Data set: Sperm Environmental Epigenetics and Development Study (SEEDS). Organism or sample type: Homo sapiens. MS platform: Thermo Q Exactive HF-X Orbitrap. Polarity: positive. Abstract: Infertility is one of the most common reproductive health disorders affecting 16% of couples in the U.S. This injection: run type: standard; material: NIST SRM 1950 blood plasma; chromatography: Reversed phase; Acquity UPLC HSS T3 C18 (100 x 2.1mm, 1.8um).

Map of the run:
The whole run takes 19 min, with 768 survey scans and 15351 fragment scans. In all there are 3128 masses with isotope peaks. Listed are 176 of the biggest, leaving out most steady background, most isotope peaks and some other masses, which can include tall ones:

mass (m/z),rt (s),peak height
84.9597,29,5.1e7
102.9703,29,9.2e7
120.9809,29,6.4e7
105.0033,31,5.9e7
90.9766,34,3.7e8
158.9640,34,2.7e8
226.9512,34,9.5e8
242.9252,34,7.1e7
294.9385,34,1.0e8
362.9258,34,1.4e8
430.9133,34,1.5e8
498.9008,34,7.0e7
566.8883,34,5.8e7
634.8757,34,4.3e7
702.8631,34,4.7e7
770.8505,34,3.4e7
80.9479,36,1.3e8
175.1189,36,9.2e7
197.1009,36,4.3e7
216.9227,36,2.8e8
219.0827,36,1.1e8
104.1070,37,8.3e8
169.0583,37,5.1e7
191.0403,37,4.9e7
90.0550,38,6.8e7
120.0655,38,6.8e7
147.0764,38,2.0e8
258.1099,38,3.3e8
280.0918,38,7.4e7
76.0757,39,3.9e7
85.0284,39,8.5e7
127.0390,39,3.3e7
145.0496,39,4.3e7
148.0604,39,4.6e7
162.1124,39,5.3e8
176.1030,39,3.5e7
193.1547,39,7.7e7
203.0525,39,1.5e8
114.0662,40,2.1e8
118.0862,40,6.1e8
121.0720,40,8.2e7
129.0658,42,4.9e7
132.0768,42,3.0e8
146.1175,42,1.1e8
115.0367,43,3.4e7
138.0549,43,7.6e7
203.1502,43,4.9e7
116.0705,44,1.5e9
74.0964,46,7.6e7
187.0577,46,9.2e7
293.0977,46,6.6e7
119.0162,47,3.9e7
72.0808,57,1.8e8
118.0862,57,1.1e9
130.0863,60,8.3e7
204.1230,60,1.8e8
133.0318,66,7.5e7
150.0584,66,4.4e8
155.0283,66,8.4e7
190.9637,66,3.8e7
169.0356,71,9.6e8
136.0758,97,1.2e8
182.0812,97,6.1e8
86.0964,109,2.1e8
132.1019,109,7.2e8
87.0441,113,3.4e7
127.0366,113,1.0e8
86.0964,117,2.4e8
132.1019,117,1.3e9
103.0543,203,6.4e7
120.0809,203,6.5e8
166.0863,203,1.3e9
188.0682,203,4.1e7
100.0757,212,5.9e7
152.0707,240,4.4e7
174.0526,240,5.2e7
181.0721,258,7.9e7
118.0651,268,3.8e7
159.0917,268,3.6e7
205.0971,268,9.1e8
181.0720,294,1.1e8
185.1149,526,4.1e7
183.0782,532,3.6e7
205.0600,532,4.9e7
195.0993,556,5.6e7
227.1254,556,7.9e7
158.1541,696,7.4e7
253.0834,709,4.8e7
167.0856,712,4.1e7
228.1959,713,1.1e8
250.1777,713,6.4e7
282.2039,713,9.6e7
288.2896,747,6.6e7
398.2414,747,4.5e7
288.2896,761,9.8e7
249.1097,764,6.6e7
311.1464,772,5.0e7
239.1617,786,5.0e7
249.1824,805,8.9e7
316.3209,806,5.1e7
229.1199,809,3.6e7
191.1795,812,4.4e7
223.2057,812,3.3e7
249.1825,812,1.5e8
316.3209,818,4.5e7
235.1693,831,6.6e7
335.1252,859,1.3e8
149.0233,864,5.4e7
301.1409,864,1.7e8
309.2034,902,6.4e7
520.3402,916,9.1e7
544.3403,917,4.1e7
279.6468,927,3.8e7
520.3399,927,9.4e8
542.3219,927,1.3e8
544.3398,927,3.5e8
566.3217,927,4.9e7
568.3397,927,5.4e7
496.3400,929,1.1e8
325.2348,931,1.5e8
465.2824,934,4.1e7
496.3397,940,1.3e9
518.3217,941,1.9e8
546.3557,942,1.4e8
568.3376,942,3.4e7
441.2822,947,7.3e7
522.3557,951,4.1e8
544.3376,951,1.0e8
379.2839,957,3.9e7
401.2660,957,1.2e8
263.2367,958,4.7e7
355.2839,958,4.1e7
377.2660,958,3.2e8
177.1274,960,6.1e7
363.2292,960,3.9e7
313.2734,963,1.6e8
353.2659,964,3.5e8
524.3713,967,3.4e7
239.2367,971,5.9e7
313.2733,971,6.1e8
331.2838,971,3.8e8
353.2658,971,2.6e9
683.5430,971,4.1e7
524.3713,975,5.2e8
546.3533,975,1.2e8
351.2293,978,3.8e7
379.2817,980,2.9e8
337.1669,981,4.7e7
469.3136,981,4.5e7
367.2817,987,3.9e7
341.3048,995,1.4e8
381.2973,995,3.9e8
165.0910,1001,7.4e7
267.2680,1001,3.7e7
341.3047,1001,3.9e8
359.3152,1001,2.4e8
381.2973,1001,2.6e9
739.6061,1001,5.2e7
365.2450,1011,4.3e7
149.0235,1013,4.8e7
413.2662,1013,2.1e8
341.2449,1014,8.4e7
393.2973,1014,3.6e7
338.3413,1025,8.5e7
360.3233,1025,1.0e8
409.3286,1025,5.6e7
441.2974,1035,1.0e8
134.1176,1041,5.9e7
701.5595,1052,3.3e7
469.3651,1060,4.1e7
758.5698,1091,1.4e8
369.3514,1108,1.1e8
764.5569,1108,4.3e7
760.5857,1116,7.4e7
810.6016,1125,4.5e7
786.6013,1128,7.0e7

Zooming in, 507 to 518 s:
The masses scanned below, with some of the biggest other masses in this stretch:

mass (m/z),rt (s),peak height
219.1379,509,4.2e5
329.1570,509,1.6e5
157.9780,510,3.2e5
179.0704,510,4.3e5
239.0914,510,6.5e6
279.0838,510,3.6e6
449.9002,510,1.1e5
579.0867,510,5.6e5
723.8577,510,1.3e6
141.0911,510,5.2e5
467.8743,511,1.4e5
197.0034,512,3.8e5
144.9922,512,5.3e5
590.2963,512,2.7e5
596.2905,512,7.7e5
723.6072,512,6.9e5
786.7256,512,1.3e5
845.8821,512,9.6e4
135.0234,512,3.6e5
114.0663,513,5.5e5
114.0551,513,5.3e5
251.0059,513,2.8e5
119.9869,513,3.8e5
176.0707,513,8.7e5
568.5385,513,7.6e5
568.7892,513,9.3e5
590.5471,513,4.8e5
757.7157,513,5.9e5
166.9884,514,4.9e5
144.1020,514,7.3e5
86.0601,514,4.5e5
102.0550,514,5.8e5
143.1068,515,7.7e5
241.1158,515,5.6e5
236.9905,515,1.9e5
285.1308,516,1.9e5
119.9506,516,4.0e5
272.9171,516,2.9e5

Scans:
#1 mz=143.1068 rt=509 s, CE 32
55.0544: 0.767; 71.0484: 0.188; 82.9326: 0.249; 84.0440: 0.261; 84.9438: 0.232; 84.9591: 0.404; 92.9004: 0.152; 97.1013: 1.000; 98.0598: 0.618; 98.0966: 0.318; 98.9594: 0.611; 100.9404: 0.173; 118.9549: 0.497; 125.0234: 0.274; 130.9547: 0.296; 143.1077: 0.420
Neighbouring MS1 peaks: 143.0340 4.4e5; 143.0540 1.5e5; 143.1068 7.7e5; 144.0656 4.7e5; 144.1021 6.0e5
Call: Likely formula C8H14O2 ([M+H]+, ion C8H15O2+). The spectrum may be mixed.

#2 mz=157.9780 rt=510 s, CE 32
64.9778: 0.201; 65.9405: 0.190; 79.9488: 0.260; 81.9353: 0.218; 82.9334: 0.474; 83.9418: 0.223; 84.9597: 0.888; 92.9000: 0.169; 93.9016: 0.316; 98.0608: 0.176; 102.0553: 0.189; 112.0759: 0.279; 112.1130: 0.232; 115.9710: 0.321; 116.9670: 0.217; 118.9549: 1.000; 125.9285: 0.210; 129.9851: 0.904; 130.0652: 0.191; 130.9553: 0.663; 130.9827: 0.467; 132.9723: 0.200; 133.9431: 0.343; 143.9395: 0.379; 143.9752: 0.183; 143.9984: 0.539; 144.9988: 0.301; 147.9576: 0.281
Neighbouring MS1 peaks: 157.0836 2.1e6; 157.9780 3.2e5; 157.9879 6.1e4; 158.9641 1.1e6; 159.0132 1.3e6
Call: Reads as inorganic or metal-containing ion. (p = 0.80) The spectrum may be mixed.

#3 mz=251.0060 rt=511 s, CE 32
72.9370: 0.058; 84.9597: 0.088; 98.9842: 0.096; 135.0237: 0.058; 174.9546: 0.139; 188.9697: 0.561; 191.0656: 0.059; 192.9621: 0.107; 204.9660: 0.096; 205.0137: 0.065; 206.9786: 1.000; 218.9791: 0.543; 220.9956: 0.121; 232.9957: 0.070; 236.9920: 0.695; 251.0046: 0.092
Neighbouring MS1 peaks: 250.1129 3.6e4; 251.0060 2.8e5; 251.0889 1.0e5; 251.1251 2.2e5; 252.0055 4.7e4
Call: Reads as inorganic or metal-containing ion. (p = 0.80) The spectrum may be mixed.

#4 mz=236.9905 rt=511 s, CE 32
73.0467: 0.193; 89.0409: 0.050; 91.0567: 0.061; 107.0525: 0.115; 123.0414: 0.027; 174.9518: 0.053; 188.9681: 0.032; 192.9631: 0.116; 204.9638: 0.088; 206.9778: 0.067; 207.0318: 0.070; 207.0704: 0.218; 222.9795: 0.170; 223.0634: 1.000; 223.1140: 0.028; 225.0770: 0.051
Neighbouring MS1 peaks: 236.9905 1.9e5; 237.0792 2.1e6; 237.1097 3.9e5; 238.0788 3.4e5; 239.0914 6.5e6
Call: Reads as siloxane background ion. (p = 0.95) The spectrum may be mixed.

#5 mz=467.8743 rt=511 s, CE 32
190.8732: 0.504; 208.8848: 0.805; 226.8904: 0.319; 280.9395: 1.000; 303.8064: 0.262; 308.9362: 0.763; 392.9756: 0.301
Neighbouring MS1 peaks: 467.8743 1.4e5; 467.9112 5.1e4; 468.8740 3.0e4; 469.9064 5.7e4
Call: Reads as inorganic or metal-containing ion. (p = 0.80)

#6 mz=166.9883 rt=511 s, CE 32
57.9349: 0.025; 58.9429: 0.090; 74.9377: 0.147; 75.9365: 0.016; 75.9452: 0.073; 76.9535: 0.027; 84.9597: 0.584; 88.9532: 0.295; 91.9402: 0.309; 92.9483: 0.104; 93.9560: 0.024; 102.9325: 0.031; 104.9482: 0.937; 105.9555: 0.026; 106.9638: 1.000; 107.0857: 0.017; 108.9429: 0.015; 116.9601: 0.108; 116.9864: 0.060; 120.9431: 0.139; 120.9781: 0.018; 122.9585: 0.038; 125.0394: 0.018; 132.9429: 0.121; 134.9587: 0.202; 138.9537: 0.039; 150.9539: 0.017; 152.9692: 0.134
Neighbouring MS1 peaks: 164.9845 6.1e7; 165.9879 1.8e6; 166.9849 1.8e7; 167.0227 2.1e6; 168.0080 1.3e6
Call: Reads as inorganic or metal-containing ion. (p = 0.80) The spectrum may be mixed.

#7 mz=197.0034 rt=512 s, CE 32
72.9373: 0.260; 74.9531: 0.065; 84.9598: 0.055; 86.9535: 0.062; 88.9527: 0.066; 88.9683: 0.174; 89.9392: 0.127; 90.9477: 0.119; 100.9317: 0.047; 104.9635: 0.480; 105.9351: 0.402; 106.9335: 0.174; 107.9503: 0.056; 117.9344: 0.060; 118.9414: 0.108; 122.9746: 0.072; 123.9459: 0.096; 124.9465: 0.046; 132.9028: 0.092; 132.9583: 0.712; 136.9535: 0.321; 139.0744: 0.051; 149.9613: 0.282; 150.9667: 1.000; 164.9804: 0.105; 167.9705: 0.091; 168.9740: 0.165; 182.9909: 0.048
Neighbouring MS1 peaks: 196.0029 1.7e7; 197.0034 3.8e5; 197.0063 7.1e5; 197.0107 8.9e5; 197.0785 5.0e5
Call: Reads as inorganic or metal-containing ion. (p = 0.80) The spectrum may be mixed.

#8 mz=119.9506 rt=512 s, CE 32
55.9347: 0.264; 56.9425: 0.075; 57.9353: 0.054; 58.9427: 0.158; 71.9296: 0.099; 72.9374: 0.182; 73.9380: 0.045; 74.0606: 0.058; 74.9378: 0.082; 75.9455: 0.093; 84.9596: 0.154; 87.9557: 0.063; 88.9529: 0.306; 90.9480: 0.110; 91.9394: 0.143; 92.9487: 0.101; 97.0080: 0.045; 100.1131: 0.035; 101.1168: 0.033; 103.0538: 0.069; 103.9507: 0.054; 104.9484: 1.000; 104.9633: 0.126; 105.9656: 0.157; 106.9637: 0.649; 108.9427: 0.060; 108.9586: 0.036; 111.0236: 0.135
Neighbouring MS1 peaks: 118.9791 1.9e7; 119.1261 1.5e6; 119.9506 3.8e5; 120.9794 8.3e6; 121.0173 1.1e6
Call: Reads as inorganic or metal-containing ion. (p = 0.80) The spectrum may be mixed.

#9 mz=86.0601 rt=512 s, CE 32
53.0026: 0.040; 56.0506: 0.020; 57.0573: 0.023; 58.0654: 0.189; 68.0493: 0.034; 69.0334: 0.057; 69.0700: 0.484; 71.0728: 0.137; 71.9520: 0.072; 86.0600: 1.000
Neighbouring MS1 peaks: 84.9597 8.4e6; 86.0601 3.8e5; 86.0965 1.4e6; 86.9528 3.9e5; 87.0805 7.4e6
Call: Ion formula C4H8NO+; adduct and structure open. May be an in-source fragment. The spectrum may be mixed.

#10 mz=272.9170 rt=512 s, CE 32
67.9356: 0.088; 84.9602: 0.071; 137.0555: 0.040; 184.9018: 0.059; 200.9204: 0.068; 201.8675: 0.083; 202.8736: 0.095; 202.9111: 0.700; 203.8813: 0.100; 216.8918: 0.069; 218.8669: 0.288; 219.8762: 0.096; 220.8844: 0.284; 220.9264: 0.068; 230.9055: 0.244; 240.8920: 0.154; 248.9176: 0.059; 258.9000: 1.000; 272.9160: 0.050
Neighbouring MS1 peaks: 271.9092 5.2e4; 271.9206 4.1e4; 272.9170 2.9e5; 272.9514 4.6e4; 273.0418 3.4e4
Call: Reads as inorganic or metal-containing ion. (p = 0.80)

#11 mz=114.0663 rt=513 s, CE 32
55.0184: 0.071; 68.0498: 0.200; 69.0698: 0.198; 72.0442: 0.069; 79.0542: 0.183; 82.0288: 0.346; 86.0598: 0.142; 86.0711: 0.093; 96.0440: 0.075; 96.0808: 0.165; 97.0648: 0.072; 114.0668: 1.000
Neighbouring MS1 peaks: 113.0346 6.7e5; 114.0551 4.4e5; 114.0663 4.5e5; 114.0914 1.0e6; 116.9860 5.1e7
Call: Ion formula C4H8N3O+; adduct and structure open. The spectrum may be mixed.

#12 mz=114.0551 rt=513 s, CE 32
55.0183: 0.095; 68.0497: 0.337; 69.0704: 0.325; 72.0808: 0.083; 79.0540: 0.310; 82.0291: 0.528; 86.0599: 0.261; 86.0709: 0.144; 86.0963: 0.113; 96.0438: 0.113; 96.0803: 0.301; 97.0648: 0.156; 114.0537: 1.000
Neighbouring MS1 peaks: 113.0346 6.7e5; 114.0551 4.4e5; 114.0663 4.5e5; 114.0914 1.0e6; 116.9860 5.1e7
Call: Likely formula C5H7NO2 ([M+H]+, ion C5H8NO2+). The spectrum may be mixed.

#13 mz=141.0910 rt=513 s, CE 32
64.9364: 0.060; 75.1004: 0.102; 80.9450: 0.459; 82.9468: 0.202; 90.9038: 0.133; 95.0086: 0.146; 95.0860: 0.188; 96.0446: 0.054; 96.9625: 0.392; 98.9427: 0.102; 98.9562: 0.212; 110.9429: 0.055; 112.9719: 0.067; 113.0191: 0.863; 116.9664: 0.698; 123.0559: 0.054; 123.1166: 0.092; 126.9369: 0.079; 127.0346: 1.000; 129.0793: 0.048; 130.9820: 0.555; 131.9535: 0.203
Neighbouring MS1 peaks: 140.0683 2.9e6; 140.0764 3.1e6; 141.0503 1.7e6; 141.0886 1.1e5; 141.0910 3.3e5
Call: Best ion formula, uncertain: C8H13O2+. May be an in-source fragment. Some main peaks are unassigned, so the spectrum may be mixed. The spectrum may be mixed.

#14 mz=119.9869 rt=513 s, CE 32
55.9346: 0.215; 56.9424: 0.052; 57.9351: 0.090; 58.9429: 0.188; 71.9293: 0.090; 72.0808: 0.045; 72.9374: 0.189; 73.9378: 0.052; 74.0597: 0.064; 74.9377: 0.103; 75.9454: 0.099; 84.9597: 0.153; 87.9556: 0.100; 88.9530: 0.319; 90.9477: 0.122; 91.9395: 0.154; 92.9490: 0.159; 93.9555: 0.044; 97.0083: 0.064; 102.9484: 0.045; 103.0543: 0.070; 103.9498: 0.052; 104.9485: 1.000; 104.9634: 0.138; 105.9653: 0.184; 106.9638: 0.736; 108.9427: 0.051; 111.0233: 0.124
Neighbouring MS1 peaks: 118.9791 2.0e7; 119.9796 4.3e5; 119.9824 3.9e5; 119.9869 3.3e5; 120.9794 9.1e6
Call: Reads as inorganic or metal-containing ion. (p = 0.80) The spectrum may be mixed.

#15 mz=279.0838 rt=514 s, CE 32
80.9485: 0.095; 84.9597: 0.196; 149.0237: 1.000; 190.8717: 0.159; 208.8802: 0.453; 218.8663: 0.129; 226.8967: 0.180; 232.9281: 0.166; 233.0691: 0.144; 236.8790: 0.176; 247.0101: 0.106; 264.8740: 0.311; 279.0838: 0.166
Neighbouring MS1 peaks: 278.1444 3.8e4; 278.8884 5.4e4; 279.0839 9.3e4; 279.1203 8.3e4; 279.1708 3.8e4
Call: Best ion formula, uncertain: C12H16NaO6+. This spectrum alone may not be enough to confirm it. Some main peaks are unassigned, so the spectrum may be mixed. The spectrum may be mixed.

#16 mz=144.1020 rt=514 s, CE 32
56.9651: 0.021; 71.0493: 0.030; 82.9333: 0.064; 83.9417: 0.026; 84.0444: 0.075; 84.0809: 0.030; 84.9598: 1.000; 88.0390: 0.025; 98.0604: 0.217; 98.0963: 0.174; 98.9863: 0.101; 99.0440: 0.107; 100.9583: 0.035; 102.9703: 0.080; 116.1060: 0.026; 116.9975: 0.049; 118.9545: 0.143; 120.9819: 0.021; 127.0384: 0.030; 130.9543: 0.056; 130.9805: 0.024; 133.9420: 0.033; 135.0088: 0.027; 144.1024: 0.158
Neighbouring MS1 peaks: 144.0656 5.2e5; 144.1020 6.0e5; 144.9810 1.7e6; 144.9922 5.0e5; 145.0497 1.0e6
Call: Ion formula C7H14NO2+; adduct and structure open. Some main peaks are unassigned, so the spectrum may be mixed. The spectrum may be mixed.

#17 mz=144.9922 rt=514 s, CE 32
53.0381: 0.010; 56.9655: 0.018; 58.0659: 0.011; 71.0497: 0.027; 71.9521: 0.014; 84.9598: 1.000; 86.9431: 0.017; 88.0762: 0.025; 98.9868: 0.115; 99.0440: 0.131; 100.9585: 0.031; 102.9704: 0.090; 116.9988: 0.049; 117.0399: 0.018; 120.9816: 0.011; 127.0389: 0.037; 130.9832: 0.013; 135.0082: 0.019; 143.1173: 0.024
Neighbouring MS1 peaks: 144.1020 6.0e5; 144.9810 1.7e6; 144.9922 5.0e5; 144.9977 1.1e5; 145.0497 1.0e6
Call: Reads as inorganic or metal-containing ion. A better scan would help confirm this. (p = 0.78) The spectrum may be mixed.

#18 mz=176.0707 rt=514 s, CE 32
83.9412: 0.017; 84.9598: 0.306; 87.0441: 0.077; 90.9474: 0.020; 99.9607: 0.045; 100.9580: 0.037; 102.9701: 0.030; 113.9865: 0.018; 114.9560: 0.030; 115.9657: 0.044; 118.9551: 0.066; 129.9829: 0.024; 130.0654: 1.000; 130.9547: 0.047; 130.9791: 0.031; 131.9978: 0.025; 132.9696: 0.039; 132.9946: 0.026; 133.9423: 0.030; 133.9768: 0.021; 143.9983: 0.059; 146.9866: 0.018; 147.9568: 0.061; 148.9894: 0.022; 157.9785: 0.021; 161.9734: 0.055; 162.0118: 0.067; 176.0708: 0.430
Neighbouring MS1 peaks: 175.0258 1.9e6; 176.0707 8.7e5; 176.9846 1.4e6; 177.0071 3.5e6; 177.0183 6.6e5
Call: Ion formula C10H10NO2+; adduct and structure open. A better scan would help confirm this. (p = 0.93) The spectrum may be mixed.
Annotated peaks:
- m/z 176.0708 precursor
- m/z 130.0654 C9H8N+ (CH2O2 lost)
- m/z 87.0441 C4H7O2+ (C6H3N lost)

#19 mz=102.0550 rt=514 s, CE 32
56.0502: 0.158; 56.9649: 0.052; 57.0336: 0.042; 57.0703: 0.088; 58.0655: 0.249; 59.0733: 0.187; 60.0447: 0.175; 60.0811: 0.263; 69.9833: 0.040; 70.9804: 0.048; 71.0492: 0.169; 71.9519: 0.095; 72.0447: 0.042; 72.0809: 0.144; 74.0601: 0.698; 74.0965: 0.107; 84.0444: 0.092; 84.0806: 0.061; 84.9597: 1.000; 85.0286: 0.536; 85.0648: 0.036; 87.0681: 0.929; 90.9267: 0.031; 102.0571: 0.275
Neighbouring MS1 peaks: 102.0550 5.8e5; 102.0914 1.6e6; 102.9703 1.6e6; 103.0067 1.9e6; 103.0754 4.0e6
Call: Likely formula C4H7NO2 ([M+H]+, ion C4H8NO2+). The spectrum may be mixed.

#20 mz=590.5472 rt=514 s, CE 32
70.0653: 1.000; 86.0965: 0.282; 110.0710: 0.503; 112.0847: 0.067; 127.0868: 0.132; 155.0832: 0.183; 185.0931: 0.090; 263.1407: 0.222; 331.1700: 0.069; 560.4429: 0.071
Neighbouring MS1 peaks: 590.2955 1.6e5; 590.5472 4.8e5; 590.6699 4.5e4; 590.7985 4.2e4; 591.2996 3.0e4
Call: Low-mass fragments fit 127.0868 C6H11N2O+, 110.0710 C5H8N3+, 86.0965 C5H12N+, 70.0653 C4H8N+.

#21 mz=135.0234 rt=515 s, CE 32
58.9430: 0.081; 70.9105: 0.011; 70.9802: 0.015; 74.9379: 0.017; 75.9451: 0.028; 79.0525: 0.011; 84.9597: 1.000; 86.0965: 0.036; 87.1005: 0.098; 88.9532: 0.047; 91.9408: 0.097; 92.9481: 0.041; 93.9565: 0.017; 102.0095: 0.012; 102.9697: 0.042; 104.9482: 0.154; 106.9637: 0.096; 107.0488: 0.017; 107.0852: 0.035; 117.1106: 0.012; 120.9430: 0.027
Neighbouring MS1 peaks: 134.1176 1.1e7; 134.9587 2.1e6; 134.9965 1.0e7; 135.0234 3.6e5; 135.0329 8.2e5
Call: Reads as inorganic or metal-containing ion. (p = 0.80) The spectrum may be mixed.

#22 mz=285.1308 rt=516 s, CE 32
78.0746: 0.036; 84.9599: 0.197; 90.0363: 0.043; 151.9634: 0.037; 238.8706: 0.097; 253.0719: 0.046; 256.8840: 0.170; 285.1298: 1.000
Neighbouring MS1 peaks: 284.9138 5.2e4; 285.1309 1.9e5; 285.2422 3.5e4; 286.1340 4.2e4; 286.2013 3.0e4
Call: Ion formula C12H22NaO6+; adduct and structure open. Another ion of the same compound would help confirm this.

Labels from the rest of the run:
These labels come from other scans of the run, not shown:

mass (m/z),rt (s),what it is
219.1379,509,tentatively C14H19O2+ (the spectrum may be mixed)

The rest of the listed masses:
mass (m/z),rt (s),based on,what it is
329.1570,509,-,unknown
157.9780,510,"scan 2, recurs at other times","probably an inorganic or metal-containing ion (perhaps background, or a peak's tail)"
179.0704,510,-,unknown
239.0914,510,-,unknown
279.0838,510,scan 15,tentatively C12H16NaO6+ (the spectrum may be mixed)
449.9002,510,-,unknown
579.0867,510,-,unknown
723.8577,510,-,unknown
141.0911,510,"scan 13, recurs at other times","tentatively C8H13O2+ (the spectrum may be mixed) (perhaps background, or a peak's tail)"
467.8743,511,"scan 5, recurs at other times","probably an inorganic or metal-containing ion (perhaps background, or a peak's tail)"
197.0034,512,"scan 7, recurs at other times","probably an inorganic or metal-containing ion (perhaps background, or a peak's tail)"
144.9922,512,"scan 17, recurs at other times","probably an inorganic or metal-containing ion (perhaps background, or a peak's tail)"
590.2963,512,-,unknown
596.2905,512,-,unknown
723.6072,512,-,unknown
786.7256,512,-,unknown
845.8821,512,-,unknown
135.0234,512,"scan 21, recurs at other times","probably an inorganic or metal-containing ion (perhaps background, or a peak's tail)"
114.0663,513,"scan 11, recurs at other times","probably C4H8N3O+ (the spectrum may be mixed) (perhaps background, or a peak's tail)"
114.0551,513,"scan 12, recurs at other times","probably C5H7NO2 [M+H]+ (the spectrum may be mixed) (perhaps background, or a peak's tail)"
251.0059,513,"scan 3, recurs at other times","probably an inorganic or metal-containing ion (perhaps background, or a peak's tail)"
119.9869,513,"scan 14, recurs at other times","probably an inorganic or metal-containing ion (perhaps background, or a peak's tail)"
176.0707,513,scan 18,probably C10H10NO2+ (the spectrum may be mixed)
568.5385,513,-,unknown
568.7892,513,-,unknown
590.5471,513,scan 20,unknown
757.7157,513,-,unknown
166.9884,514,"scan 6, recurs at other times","probably an inorganic or metal-containing ion (perhaps background, or a peak's tail)"
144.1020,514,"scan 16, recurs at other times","probably C7H14NO2+ (the spectrum may be mixed) (perhaps background, or a peak's tail)"
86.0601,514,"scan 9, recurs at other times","probably C4H8NO+ (the spectrum may be mixed) (perhaps background, or a peak's tail)"
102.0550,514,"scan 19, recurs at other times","probably C4H7NO2 [M+H]+ (the spectrum may be mixed) (perhaps background, or a peak's tail)"
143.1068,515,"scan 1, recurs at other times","probably C8H14O2 [M+H]+ (the spectrum may be mixed) (perhaps background, or a peak's tail)"
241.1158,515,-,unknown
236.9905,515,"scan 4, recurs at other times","probably a siloxane background ion (perhaps background, or a peak's tail)"
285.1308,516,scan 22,probably C12H22NaO6+
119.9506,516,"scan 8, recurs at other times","probably an inorganic or metal-containing ion (perhaps background, or a peak's tail)"
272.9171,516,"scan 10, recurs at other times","probably an inorganic or metal-containing ion (perhaps background, or a peak's tail)"